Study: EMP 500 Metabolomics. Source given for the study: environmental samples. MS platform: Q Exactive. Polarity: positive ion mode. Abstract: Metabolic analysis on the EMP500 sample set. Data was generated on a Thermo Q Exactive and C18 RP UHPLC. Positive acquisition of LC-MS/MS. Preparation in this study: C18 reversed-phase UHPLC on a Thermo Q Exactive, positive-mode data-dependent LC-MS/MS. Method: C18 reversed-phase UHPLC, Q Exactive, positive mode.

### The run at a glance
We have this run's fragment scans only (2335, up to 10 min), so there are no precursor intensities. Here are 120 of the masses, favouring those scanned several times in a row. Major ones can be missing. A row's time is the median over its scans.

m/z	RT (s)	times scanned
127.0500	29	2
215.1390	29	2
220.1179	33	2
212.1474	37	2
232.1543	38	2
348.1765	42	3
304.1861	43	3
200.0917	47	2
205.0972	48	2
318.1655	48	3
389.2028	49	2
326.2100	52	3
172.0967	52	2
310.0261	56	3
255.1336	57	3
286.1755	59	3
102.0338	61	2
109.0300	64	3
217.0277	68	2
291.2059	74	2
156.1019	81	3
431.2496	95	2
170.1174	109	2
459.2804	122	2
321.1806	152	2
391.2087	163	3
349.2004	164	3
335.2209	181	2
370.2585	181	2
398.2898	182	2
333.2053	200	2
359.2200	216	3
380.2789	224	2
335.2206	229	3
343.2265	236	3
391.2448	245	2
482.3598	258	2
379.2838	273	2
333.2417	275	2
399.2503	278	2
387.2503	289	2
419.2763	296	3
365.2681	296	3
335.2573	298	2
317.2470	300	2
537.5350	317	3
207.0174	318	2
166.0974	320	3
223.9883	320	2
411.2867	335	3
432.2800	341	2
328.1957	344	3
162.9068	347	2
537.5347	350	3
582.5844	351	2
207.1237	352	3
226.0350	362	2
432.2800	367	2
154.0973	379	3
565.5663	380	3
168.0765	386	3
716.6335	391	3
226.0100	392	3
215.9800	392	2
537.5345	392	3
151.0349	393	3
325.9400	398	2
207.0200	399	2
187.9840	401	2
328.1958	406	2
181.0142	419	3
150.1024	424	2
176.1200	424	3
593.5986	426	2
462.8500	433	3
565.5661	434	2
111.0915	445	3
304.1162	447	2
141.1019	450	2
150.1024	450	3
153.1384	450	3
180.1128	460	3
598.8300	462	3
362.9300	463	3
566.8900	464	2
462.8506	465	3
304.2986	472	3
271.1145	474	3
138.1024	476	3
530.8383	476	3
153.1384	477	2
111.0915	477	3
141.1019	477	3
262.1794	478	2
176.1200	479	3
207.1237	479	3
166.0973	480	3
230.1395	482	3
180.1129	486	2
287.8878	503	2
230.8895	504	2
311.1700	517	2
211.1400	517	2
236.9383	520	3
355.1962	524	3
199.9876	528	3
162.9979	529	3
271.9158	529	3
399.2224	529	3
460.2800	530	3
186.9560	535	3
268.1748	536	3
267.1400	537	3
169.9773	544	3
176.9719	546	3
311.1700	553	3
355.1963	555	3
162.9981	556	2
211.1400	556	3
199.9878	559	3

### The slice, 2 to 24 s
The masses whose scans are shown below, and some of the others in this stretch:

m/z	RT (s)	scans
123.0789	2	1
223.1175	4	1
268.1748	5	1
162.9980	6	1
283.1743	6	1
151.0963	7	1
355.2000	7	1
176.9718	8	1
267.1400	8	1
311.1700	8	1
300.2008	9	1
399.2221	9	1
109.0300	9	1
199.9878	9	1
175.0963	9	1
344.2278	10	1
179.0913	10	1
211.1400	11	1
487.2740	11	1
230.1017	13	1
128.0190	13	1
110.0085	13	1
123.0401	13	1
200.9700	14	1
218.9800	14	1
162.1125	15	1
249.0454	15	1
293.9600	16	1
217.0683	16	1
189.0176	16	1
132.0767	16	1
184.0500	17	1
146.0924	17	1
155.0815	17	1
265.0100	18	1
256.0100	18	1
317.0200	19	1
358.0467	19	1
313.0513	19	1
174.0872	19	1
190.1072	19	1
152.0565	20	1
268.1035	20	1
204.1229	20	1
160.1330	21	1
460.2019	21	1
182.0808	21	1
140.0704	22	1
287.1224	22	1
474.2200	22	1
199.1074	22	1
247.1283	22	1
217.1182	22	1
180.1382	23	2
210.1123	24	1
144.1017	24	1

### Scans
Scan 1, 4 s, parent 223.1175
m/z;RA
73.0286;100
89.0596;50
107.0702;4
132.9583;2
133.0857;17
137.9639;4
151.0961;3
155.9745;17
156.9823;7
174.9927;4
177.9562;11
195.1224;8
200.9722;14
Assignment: C9H19O6+; most likely C9H18O6 as [M+H]+. No structure assigned. Estimated probability 0.92.
Structure candidates for C9H18O6 [M+H]+, most likely first: 2-[2-[2-(2-hydroxyethoxy)ethoxy]ethoxy]ethyl formate, O=COCCOCCOCCOCCO: 62% | something else: 38%

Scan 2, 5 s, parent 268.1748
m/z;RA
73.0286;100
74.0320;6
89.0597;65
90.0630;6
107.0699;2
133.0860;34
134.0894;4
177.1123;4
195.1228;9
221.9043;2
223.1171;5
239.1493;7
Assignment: C11H26NO6+; most likely C11H22O6 as [M+NH4]+. No structure assigned. Estimated probability 0.99.
Structure candidates for C11H22O6 [M+NH4]+, most likely first: CCOCCOCCOCCOCCOC=O (in silico): 10% | 3-[2-[2-[2-(2-hydroxyethoxy)ethoxy]ethoxy]ethoxy]propanal, O=CCCOCCOCCOCCOCCO: 9% | 2-[2-[2-[2-(oxiran-2-ylmethoxy)ethoxy]ethoxy]ethoxy]ethanol, OCCOCCOCCOCCOCC1CO1: 4% | something else: 77%

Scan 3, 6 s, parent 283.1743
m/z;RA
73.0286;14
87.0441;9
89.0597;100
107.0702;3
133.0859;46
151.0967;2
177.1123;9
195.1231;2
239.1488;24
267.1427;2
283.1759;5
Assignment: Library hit: Hexaethylene glycol; C12H26O7; [M+H]+; OCCOCCOCCOCCOCCOCCO.

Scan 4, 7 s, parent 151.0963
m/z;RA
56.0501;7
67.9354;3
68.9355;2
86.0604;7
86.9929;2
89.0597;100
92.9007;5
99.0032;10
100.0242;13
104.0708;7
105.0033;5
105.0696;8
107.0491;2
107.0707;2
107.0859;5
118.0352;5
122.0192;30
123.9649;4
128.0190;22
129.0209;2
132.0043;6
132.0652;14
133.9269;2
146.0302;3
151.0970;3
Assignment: C6H15O4+; most likely C6H14O4 as [M+H]+. No structure assigned. Estimated probability 0.96.
Structure candidates for C6H14O4 [M+H]+, most likely first: Triethylene glycol, OCCOCCOCCO: 56% | something else: 44%

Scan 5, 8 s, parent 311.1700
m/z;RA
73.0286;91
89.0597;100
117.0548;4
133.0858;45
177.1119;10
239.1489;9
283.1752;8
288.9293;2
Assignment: C13H27O8+; most likely C13H26O8 as [M+H]+. No structure assigned. Estimated probability 0.98.
Structure candidates for C13H26O8 [M+H]+, most likely first: O=COCCOCCOCCOCCOCCOCCO: 58% | O=C(O)CCOCCOCCOCCOCCOCCO: 3% | something else: 39%

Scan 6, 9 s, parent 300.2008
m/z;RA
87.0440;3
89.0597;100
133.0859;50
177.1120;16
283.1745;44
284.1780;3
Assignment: [M+NH4]+ of C12H26O7: Hexaethylene glycol, OCCOCCOCCOCCOCCOCCO. Estimated probability 0.94.
Structure candidates for C12H26O7 [M+NH4]+, most likely first: Hexaethylene glycol, OCCOCCOCCOCCOCCOCCO: 94% | something else: 6%

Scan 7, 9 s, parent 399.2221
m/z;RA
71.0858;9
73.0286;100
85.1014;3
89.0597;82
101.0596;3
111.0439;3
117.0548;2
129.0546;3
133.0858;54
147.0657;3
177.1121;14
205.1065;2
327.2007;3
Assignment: C17H35O10+; most likely C17H34O10 as [M+H]+. No structure assigned. Estimated probability 0.93.
Structure candidates for C17H34O10 [M+H]+, most likely first: O=COCCOCCOCCOCCOCCOCCOCCOCCO (in silico): 17% | O=C(O)CCOCCOCCOCCOCCOCCOCCOCCO: 15% | something else: 68%

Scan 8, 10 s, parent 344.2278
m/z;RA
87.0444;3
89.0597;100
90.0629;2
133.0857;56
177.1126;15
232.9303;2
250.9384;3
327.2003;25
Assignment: [M+NH4]+ of C14H30O8: heptaethylene glycol, OCCOCCOCCOCCOCCOCCOCCO. Estimated probability 0.96.
Structure candidates for C14H30O8 [M+NH4]+, most likely first: heptaethylene glycol, OCCOCCOCCOCCOCCOCCOCCO: 96% | something else: 4%

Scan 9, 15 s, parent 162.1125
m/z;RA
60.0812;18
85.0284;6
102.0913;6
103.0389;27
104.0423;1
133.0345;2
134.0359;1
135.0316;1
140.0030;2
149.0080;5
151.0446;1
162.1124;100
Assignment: Ion formula C7H16NO3+; adduct and structure open. Estimated probability 1.00.

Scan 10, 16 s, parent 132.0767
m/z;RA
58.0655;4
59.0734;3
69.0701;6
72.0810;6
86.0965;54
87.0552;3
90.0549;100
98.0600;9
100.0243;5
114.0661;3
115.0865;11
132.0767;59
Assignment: [M+H]+ of C4H9N3O2: Creatine, CN(CC(=O)O)C(=N)N. Estimated probability 0.93.
Structure candidates for C4H9N3O2 [M+H]+, most likely first: Creatine, CN(CC(=O)O)C(=N)N: 93% | something else: 7%

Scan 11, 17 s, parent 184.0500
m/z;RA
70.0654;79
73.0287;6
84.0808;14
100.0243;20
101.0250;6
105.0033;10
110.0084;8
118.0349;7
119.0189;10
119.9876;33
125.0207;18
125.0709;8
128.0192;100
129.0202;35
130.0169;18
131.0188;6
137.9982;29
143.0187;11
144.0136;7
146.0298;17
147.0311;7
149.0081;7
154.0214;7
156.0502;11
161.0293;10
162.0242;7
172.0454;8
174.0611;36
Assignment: Fragments with one fitting formula: 73.0287 C3H5O2+. Formula: undetermined. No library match.

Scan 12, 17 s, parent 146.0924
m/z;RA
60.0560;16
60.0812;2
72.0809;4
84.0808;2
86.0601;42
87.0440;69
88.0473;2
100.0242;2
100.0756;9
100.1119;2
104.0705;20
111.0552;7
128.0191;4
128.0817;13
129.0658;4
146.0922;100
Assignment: [M+H]+ of 4-guanidinobutanoic acid (C5H11N3O2); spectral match. NC(N)=NCCCC(=O)O

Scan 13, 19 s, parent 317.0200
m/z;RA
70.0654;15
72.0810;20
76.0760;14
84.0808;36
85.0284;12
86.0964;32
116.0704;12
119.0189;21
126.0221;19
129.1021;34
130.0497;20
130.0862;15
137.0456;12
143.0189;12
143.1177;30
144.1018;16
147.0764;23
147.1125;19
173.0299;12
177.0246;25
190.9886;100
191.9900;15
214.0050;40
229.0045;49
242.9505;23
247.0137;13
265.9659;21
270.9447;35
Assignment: Fragments with one fitting formula: 130.0497 C5H8NO3+, 86.0964 C5H12N+, 84.0808 C5H10N+, 72.0810 C4H10N+, 70.0654 C4H8N+. Ranked ion formulas (unconfirmed): C7H14N2O8PS+ 0.10. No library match.

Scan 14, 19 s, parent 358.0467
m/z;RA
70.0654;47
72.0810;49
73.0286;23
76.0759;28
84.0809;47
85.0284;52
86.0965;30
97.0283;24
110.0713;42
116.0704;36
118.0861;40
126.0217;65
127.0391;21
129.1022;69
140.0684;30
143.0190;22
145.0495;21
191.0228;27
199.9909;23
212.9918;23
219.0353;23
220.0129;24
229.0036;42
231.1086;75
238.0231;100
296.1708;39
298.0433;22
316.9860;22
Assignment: Losses from the precursor: C5H7NO3 to 229.0036. Fragments with one fitting formula: 129.1022 C6H13N2O+, 85.0284 C4H5O2+, 84.0809 C5H10N+, 72.0810 C4H10N+, 70.0654 C4H8N+. Formula: undetermined. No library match.

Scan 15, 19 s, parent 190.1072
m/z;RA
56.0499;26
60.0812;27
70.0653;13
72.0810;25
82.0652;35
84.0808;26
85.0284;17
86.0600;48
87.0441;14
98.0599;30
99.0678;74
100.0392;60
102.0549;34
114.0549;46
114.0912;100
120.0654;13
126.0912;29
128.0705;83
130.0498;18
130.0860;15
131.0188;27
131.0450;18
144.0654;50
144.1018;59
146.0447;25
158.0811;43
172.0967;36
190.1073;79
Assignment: Ion formula C8H16NO4+; adduct and structure open. Estimated probability 1.00.

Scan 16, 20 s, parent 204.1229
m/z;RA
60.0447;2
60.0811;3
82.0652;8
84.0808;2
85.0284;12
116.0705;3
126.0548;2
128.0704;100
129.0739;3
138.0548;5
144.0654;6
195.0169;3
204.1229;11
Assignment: Ion formula C9H18NO4+; adduct and structure open. Estimated probability 1.00.

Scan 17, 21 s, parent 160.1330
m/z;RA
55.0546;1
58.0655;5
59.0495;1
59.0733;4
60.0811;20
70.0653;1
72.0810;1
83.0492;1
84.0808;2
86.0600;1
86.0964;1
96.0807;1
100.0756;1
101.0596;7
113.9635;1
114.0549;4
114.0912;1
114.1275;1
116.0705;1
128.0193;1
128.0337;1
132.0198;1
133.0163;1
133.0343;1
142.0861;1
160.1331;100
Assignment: Ion formula C8H18NO2+; adduct and structure open. Estimated probability 1.00.

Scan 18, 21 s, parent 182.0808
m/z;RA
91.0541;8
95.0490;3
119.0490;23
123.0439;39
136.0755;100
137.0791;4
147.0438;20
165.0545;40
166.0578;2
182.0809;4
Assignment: Tyrosine, C9H11NO3, [M+H]+, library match (level 2). SMILES C(=O)(O)C(N)Cc1ccc(O)cc1

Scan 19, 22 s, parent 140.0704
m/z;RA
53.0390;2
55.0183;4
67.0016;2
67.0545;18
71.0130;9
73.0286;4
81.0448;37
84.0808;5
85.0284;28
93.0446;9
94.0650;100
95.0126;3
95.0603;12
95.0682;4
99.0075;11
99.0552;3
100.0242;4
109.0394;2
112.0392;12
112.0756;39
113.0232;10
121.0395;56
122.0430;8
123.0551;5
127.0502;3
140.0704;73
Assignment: Ion formula C7H10NO2+; adduct and structure open. Estimated probability 0.99.

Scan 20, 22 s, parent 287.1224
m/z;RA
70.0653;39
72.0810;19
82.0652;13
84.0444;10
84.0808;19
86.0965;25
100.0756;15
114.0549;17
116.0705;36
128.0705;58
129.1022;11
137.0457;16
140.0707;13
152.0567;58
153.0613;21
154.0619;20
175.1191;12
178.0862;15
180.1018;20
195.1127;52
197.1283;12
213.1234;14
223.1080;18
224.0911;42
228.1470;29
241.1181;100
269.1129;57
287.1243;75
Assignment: Losses from the precursor: H2O to 269.1129, CH2O2 to 241.1181, C2H2O3 to 213.1234, C8H13NO5 to 84.0444. Best ion formula, uncertain: C12H19N2O6+. Estimated probability 0.81.

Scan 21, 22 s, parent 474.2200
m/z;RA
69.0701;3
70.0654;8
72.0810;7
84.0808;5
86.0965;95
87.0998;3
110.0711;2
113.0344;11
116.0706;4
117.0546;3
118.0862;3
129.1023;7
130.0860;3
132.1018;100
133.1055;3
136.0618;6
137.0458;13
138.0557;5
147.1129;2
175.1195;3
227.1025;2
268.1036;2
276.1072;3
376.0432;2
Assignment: Fragments with one fitting formula: 137.0458 C5H5N4O+, 132.1018 C6H14NO2+, 113.0344 C4H5N2O2+, 86.0965 C5H12N+, 70.0654 C4H8N+. Formula: undetermined. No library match.

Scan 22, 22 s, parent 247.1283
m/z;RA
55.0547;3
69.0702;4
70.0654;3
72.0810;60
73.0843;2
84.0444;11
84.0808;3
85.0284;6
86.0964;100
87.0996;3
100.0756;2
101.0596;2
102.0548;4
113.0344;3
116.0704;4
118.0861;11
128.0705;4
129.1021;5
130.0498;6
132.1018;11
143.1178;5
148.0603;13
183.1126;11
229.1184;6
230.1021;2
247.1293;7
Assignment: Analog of Leu-Glu (CC(C)CC(N)C(=O)NC(CCC(=O)O)C(=O)O); mass difference -14.0157, -CH2. Ion C10H19N2O5+, neutral C10H18N2O5. Treat the relationship as a lead only.

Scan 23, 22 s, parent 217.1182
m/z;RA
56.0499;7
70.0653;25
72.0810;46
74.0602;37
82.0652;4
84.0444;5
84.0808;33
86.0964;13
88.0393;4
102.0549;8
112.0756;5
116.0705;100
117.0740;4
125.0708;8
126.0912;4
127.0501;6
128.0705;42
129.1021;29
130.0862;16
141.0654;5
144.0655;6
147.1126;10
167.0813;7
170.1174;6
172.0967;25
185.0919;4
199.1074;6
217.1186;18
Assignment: C9H17N2O4+; most likely C9H16N2O4 as [M+H]+. No structure assigned. Estimated probability 0.93. Likely class: Carboxylic acids and derivatives.

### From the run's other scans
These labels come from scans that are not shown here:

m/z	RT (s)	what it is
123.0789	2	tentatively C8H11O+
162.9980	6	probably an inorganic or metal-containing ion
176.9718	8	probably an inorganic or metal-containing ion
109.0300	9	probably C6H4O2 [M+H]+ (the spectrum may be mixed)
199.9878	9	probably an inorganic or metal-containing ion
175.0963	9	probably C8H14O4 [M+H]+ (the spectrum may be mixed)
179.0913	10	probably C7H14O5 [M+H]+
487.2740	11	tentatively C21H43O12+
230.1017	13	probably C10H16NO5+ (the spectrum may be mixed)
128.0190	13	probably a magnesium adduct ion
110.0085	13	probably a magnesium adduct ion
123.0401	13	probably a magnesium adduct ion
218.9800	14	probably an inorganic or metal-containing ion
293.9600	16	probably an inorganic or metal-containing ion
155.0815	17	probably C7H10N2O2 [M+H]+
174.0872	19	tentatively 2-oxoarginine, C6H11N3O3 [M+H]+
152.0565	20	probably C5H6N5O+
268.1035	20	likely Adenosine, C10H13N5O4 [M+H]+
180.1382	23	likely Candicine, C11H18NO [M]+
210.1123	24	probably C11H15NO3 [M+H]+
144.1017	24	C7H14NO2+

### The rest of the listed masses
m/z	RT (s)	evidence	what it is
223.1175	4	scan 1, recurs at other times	probably C9H18O6 [M+H]+ (perhaps background, or a peak's tail)
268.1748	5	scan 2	probably C11H22O6 [M+NH4]+
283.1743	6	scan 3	putatively Hexaethylene glycol, C12H26O7 [M+H]+, usually a lab contaminant
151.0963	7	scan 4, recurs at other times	probably C6H14O4 [M+H]+ (perhaps background, or a peak's tail)
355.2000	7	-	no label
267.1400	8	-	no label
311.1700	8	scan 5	probably C13H26O8 [M+H]+
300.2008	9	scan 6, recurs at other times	Hexaethylene glycol, C12H26O7 [M+NH4]+, usually a lab contaminant (perhaps background, or a peak's tail)
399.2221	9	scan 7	probably C17H34O10 [M+H]+
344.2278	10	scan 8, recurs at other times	heptaethylene glycol, C14H30O8 [M+NH4]+, usually a lab contaminant (perhaps background, or a peak's tail)
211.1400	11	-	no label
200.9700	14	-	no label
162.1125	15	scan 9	C7H16NO3+
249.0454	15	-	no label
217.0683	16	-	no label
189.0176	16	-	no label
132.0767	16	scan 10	Creatine, C4H9N3O2 [M+H]+
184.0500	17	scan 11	no label
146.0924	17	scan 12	putatively 4-guanidinobutanoic acid, C5H11N3O2 [M+H]+
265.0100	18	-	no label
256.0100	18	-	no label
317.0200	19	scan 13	no label
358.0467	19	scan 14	no label
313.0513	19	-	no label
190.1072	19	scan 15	C8H16NO4+
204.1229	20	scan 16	C9H18NO4+
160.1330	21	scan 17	C8H18NO2+
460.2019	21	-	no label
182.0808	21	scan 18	putatively Tyrosine, C9H11NO3 [M+H]+
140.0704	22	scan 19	C7H10NO2+
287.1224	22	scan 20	tentatively C12H19N2O6+
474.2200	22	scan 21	no label
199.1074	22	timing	probably [M+NH4]+ of the molecule that gives 182.0808 (putatively Tyrosine)
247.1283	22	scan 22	C10H19N2O5+
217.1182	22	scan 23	probably C9H16N2O4 [M+H]+

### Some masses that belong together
- At 21 s, 2 masses probably come from one molecule, putatively Tyrosine (C9H11NO3): 182.0808 [M+H]+ and 199.1074 [M+NH4]+.